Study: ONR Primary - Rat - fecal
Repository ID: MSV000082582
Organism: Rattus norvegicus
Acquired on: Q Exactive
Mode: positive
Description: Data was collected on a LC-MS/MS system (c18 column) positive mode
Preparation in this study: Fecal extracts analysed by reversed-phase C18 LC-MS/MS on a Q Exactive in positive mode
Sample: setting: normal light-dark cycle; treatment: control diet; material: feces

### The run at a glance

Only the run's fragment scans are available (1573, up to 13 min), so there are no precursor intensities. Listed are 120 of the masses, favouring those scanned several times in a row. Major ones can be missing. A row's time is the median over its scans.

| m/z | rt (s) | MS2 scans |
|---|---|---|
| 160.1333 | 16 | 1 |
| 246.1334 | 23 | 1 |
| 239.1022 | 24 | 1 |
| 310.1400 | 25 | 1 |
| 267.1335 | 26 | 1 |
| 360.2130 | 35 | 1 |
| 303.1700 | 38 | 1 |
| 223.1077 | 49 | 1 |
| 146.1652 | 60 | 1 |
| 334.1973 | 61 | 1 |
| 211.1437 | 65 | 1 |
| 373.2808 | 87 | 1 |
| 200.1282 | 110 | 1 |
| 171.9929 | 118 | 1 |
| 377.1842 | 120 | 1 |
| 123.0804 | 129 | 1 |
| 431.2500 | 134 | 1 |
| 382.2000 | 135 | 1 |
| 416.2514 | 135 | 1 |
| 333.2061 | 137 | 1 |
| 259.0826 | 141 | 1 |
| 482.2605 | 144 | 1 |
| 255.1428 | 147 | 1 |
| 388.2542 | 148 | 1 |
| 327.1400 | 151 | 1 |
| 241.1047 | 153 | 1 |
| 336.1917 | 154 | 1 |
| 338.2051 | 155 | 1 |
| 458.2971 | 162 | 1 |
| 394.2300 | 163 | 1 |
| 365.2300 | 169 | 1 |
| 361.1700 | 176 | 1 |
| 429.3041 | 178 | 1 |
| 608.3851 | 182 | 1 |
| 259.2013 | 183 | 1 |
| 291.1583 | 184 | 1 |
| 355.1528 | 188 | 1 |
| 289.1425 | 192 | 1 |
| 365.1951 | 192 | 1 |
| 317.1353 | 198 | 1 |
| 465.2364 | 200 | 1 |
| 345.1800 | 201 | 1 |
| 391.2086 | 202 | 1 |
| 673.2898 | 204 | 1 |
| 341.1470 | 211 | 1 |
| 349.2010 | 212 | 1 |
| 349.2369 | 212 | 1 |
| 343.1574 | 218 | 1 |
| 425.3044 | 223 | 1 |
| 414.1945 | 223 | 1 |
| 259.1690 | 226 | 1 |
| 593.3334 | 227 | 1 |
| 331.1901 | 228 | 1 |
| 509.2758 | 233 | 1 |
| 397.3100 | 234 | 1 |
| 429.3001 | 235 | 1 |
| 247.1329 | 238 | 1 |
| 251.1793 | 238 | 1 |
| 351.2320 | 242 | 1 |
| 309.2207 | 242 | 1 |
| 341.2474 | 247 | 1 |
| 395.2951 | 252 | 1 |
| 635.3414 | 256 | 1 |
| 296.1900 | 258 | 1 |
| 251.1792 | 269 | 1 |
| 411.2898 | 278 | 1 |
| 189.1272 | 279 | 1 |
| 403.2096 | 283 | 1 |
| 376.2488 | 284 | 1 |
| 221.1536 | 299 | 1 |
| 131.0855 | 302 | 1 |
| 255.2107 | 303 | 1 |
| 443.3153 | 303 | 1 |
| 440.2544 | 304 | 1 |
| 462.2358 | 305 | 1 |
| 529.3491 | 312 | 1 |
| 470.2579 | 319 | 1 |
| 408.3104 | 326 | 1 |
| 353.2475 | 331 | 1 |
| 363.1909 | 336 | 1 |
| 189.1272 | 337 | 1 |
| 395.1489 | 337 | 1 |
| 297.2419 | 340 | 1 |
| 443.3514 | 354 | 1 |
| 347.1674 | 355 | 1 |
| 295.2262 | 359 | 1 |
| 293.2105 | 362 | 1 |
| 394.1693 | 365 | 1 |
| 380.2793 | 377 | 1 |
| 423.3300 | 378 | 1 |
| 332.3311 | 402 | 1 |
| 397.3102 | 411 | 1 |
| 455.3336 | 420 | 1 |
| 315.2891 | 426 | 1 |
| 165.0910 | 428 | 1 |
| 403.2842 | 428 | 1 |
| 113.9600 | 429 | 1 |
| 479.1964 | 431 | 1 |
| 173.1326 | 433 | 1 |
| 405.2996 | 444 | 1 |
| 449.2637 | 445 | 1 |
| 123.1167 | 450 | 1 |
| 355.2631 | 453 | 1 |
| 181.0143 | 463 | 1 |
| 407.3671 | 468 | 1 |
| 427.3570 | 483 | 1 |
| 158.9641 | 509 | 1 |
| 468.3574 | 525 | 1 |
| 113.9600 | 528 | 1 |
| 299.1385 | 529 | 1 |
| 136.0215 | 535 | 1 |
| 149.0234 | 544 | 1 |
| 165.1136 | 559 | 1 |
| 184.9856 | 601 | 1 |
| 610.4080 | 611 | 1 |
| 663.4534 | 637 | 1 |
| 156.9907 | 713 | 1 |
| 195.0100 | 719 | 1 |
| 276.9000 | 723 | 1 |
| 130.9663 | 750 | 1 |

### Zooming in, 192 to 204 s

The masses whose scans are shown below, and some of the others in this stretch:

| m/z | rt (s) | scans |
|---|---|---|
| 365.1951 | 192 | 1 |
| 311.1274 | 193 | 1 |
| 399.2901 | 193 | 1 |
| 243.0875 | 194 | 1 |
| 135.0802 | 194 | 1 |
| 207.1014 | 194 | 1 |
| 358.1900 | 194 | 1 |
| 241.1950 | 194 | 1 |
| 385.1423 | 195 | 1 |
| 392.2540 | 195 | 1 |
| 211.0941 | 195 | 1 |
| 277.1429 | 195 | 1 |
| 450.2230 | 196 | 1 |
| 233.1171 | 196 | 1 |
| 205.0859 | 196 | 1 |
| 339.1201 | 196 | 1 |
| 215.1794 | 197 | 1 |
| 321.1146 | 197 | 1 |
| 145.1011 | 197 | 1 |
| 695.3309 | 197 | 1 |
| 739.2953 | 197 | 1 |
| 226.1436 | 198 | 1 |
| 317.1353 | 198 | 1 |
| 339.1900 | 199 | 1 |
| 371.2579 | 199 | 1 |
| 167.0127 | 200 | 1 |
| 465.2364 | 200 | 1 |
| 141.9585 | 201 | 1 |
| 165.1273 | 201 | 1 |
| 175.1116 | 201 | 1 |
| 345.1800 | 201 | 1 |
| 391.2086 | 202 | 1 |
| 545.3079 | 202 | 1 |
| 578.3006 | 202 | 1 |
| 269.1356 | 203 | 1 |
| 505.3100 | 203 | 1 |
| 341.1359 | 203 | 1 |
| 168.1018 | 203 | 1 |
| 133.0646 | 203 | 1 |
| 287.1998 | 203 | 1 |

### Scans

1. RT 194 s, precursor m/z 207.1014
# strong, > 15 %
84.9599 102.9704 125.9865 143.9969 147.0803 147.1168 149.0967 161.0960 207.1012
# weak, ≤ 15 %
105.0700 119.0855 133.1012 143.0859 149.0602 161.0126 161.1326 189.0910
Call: Probably not a sample metabolite as such: calcium adduct ion, CaC6H19N2O3+.

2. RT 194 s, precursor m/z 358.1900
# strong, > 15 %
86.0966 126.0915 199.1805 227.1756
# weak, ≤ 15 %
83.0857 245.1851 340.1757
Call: Fragments with one fitting formula: 126.0915 C7H12NO+, 86.0966 C5H12N+, 83.0857 C6H11+. Possible markers: 86.0966 (leucine or isoleucine immonium).

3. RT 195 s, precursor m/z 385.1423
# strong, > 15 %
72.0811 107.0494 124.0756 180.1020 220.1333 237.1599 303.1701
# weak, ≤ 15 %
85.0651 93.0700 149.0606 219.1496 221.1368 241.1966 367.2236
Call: Best ion formula, uncertain: C17H25N2O6S+. This scan alone may not settle the call.
Annotated peaks:
- 72.0811 = C4H10N+
- 85.0651 = C5H9O+
- 93.0700 = C7H9+
- 107.0494 = C7H7O+
- 124.0756 = C7H10NO+
- 149.0606 = C9H9O2+
- 180.1020 = C10H14NO2+
- 219.1496 = C13H19N2O+
- 220.1333 = C13H18NO2+
- 237.1599 = C13H21N2O2+
- 303.1701 = C17H23N2O3+ (loss of H2O3S)

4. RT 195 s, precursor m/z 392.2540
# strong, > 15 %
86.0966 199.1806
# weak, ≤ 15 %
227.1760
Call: Tentatively Leu-Leu-Phe, CC(C)CC(N)C(=O)NC(CC(C)C)C(=O)NC(Cc1ccccc1)C(=O)O or a related isomer (C21H33N3O4, [M+H]+). Likely class: Polypeptides.
Structure candidates for C21H33N3O4 [M+H]+, most likely first:
- Leu-Leu-Phe, CC(C)CC(N)C(=O)NC(CC(C)C)C(=O)NC(Cc1ccccc1)C(=O)O, p=0.21
- Ile-Leu-Phe, CCC(C)C(N)C(=O)NC(CC(C)C)C(=O)NC(Cc1ccccc1)C(=O)O, p=0.05
- Leu-Ile-Phe, CCC(C)C(NC(=O)C(N)CC(C)C)C(=O)NC(Cc1ccccc1)C(=O)O, p=0.05
- Ile-Ile-Phe, CCC(C)C(N)C(=O)NC(C(=O)NC(Cc1ccccc1)C(=O)O)C(C)CC, p=0.04
- not listed, p=0.65
Annotated peaks:
- 86.0966 = C5H12N+
- 199.1806 = C11H23N2O+
- 227.1760 = C12H23N2O2+

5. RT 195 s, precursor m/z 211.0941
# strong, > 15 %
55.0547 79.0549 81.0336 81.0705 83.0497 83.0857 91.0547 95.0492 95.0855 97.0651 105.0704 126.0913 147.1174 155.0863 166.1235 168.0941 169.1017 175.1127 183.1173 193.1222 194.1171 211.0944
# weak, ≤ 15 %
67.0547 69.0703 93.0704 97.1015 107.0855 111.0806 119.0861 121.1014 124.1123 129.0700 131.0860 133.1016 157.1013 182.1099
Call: Tentatively Azelaic acid, O=C(O)CCCCCCCC(=O)O or a related isomer (C9H16O4, [M+Na]+).
Structure candidates for C9H16O4 [M+Na]+, most likely first:
- Azelaic acid, O=C(O)CCCCCCCC(=O)O, p=0.27
- Suberic acid monomethyl ester, COC(=O)CCCCCCC(=O)O, p=0.05
- not listed, p=0.68
Annotated peaks:
- 55.0547 = C4H7+
- 67.0547 = C5H7+
- 69.0703 = C5H9+
- 79.0549 = C6H7+
- 81.0336 = C5H5O+
- 81.0705 = C6H9+
- 83.0497 = C5H7O+
- 83.0857 = C6H11+
- 91.0547 = C7H7+
- 93.0704 = C7H9+
- 95.0492 = C6H7O+
- 95.0855 = C7H11+
- 97.0651 = C6H9O+
- 97.1015 = C7H13+
- 105.0704 = C8H9+
- 107.0855 = C8H11+
- 111.0806 = C7H11O+
- 119.0861 = C9H11+
- 211.0944 = C9H16NaO4+ (precursor)

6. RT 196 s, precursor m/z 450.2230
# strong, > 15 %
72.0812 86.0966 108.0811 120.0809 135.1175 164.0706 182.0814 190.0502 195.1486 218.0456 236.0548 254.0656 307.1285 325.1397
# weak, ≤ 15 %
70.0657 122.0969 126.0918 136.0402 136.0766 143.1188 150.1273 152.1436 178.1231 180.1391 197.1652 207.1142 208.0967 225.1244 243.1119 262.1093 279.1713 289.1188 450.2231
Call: C22H32N3O7+; most likely C22H31N3O7 as [M+H]+. No structure assigned.
Annotated peaks:
- 70.0657 = C4H8N+
- 72.0812 = C4H10N+
- 86.0966 = C5H12N+
- 108.0811 = C7H10N+
- 120.0809 = C8H10N+
- 122.0969 = C8H12N+
- 126.0918 = C7H12NO+
- 135.1175 = C10H15+
- 136.0402 = C7H6NO2+
- 136.0766 = C8H10NO+
- 143.1188 = C7H15N2O+
- 150.1273 = C10H16N+
- 152.1436 = C10H18N+
- 164.0706 = C9H10NO2+
- 178.1231 = C11H16NO+
- 180.1391 = C11H18NO+
- 182.0814 = C9H12NO3+
- 190.0502 = C10H8NO3+
- 195.1486 = C11H19N2O+
- 197.1652 = C11H21N2O+
- 208.0967 = C11H14NO3+
- 218.0456 = C11H8NO4+
- 225.1244 = C11H17N2O3+
- 236.0548 = C11H10NO5+
- 254.0656 = C11H12NO6+
- 279.1713 = C15H23N2O3+
- 289.1188 = C15H17N2O4+
- 307.1285 = C15H19N2O5+
- 325.1397 = C15H21N2O6+
- 450.2231 = C22H32N3O7+ (precursor)

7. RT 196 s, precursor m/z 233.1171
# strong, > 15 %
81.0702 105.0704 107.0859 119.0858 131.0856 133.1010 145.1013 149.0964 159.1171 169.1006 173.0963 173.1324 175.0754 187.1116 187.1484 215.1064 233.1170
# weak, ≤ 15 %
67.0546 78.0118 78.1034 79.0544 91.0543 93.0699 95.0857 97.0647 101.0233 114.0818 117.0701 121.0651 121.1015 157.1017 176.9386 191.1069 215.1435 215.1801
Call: The ion is C14H17O3+.
Annotated peaks:
- 67.0546 = C5H7+
- 79.0544 = C6H7+
- 81.0702 = C6H9+
- 91.0543 = C7H7+
- 93.0699 = C7H9+
- 95.0857 = C7H11+
- 97.0647 = C6H9O+
- 101.0233 = C4H5O3+
- 105.0704 = C8H9+
- 107.0859 = C8H11+
- 117.0701 = C9H9+
- 119.0858 = C9H11+
- 121.0651 = C8H9O+
- 121.1015 = C9H13+
- 131.0856 = C10H11+
- 133.1010 = C10H13+
- 145.1013 = C11H13+ (loss of C3H4O3)
- 149.0964 = C10H13O+ (loss of C4H4O2)
- 157.1017 = C12H13+ (loss of C2H4O3)
- 159.1171 = C12H15+ (loss of C2H2O3)
- 169.1006 = C13H13+ (loss of CH2O2 + H2O)
- 173.0963 = C12H13O+ (loss of C2H4O2)
- 175.0754 = C11H11O2+ (loss of C3H6O)
- 187.1116 = C13H15O+ (loss of CH2O2)
- 191.1069 = C12H15O2+ (loss of C2H2O)
- 215.1064 = C14H15O2+ (loss of H2O)
- 233.1170 = C14H17O3+ (precursor)

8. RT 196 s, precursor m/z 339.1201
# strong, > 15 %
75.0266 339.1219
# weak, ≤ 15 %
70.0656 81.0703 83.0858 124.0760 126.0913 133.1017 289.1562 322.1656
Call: Fragments with one fitting formula: 126.0913 C7H12NO+, 83.0858 C6H11+, 70.0656 C4H8N+. Possible markers: 70.0656 (proline immonium). Ranked ion formulas (unconfirmed): C16H23N2O2S2+, score 0.09.

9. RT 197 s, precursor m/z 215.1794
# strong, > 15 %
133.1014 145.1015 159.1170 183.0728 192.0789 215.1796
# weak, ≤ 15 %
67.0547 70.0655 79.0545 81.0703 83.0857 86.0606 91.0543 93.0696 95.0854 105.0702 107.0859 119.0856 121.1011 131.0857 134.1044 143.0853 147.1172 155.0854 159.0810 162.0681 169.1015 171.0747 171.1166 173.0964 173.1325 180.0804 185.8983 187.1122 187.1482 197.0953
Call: Precursor loses C3H6 to 173.1325, C4H8 to 159.1170, C5H8 to 147.1172. Fragments with one fitting formula: 173.1325 C13H17+, 171.1166 C13H15+, 159.1170 C12H15+, 147.1172 C11H15+, 145.1015 C11H13+, 143.0853 C11H11+, 133.1014 C10H13+, 131.0857 C10H11+, 121.1011 C9H13+, 119.0856 C9H11+, 107.0859 C8H11+, 105.0702 C8H9+, 95.0854 C7H11+, 93.0696 C7H9+, 91.0543 C7H7+, 83.0857 C6H11+, 81.0703 C6H9+, 79.0545 C6H7+, 67.0547 C5H7+.

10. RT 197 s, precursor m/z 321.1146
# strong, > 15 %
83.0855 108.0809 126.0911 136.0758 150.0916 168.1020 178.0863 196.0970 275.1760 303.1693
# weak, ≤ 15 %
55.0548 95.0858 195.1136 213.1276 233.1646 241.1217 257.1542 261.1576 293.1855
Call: Fragments with one fitting formula: 108.0809 C7H10N+, 83.0855 C6H11+, 55.0548 C4H7+.

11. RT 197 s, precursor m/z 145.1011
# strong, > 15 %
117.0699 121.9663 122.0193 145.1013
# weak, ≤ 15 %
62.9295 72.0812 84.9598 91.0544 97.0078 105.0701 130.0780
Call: The ion is C11H13+.

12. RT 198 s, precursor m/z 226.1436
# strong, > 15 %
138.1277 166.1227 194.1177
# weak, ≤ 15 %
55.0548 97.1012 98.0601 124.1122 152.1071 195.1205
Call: C12H20NO3+; most likely C12H19NO3 as [M+H]+. No structure assigned.
Annotated peaks:
- 55.0548 = C4H7+
- 97.1012 = C7H13+
- 98.0601 = C5H8NO+
- 124.1122 = C8H14N+
- 138.1277 = C9H16N+ (loss of C3H4O3)
- 152.1071 = C9H14NO+ (loss of C3H6O2)
- 166.1227 = C10H16NO+ (loss of C2H4O2)
- 194.1177 = C11H16NO2+ (loss of CH4O)

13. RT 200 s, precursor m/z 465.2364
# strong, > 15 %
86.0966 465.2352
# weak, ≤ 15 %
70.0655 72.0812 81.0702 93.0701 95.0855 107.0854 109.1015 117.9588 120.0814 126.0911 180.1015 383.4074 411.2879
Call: Best ion formula, uncertain: C25H34N2NaO5+. Another ion of the same compound would help confirm this.
Annotated peaks:
- 70.0655 = C4H8N+
- 72.0812 = C4H10N+
- 81.0702 = C6H9+
- 86.0966 = C5H12N+
- 93.0701 = C7H9+
- 95.0855 = C7H11+
- 107.0854 = C8H11+
- 109.1015 = C8H13+
- 120.0814 = C8H10N+
- 126.0911 = C7H12NO+
- 180.1015 = C10H14NO2+
- 465.2352 = C25H34N2NaO5+ (precursor)

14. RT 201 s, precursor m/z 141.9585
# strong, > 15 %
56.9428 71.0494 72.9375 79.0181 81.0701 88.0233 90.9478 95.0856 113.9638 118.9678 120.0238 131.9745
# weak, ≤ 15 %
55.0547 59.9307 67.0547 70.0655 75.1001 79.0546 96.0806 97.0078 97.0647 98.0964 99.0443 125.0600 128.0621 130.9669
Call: Reads as inorganic or metal-containing ion.

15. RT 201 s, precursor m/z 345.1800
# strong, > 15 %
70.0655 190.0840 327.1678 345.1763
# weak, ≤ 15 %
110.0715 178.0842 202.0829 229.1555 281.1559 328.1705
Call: Fragments with one fitting formula: 110.0715 C5H8N3+, 70.0655 C4H8N+. Possible markers: 70.0655 (proline immonium).

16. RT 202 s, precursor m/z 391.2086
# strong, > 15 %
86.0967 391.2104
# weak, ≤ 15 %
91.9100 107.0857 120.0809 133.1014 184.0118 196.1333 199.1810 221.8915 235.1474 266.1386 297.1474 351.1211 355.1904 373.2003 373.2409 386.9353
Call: Fragments with one fitting formula: 133.1014 C10H13+, 120.0809 C8H10N+, 107.0857 C8H11+, 86.0967 C5H12N+. Possible markers: 86.0967 (leucine or isoleucine immonium).

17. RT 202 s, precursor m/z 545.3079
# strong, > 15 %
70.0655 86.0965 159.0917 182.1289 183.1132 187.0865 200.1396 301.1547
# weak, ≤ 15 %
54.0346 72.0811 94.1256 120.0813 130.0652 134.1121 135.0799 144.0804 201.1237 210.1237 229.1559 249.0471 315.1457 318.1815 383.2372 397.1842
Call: C27H41N6O6+; most likely C27H40N6O6 as [M+H]+. No structure assigned.
Structure candidates for C27H40N6O6 [M+H]+, most likely first:
- CC(C)CC(NC(=O)C(Cc1c[nH]c2ccccc12)NC(=O)C(NC(=O)C(N)CCC(N)=O)C(C)C)C(=O)O (in silico), p=0.11
- CCC(C)C(NC(=O)C(Cc1c[nH]c2ccccc12)NC(=O)C(NC(=O)C(N)CCC(N)=O)C(C)C)C(=O)O (in silico), p=0.04
- not listed, p=0.85
Annotated peaks:
- 54.0346 = C3H4N+
- 70.0655 = C4H8N+
- 72.0811 = C4H10N+
- 86.0965 = C5H12N+
- 120.0813 = C8H10N+
- 130.0652 = C9H8N+
- 135.0799 = C9H11O+
- 144.0804 = C10H10N+
- 159.0917 = C10H11N2+
- 182.1289 = C9H16N3O+
- 183.1132 = C9H15N2O2+
- 187.0865 = C11H11N2O+
- 200.1396 = C9H18N3O2+
- 201.1237 = C9H17N2O3+
- 210.1237 = C10H16N3O2+
- 229.1559 = C11H21N2O3+
- 301.1547 = C17H21N2O3+
- 315.1457 = C16H19N4O3+
- 318.1815 = C17H24N3O3+
- 397.1842 = C16H25N6O6+

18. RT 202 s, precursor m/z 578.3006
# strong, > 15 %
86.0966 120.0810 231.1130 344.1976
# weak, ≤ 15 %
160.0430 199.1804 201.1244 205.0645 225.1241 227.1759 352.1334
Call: Best ion formula, uncertain: C28H44N5O6S+.
Annotated peaks:
- 86.0966 = C5H12N+
- 120.0810 = C8H10N+
- 160.0430 = C6H10NO2S+
- 199.1804 = C11H23N2O+
- 201.1244 = C9H17N2O3+
- 225.1241 = C11H17N2O3+
- 227.1759 = C12H23N2O2+
- 231.1130 = C13H15N2O2+
- 352.1334 = C16H22N3O4S+

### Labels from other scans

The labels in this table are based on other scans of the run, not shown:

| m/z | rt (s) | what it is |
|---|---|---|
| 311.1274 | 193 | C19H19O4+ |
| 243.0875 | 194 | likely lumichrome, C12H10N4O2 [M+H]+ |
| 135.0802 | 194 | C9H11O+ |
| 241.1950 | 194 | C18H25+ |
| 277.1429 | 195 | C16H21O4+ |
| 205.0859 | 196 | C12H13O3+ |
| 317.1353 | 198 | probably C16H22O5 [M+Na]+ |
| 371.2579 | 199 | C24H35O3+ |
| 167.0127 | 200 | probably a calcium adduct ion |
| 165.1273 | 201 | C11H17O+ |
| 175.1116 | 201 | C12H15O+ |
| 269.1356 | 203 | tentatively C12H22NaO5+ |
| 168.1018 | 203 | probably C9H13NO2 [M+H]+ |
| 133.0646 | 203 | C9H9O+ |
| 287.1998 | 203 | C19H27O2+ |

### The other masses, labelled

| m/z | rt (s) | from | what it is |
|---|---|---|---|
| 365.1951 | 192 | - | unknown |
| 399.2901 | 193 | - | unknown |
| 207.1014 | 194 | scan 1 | probably a calcium adduct ion |
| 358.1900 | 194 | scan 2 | unknown |
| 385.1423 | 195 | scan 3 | tentatively C17H25N2O6S+ |
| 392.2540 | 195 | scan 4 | tentatively Leu-Leu-Phe or an isomer, C21H33N3O4 [M+H]+ |
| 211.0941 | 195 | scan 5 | tentatively Azelaic acid or an isomer, C9H16O4 [M+Na]+ |
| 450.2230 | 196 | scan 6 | probably C22H31N3O7 [M+H]+ |
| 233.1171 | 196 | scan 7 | C14H17O3+ |
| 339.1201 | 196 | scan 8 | unknown |
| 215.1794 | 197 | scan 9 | unknown |
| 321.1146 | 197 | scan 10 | unknown |
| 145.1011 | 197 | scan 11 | probably C11H13+ |
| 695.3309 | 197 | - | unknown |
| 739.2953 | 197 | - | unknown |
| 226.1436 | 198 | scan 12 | probably C12H19NO3 [M+H]+ |
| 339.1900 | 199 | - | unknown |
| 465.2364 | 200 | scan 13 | tentatively C25H34N2NaO5+ |
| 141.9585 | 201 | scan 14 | probably an inorganic or metal-containing ion |
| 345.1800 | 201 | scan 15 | unknown |
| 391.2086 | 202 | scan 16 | unknown |
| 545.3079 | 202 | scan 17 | probably C27H40N6O6 [M+H]+ |
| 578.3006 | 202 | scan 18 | tentatively C28H44N5O6S+ |
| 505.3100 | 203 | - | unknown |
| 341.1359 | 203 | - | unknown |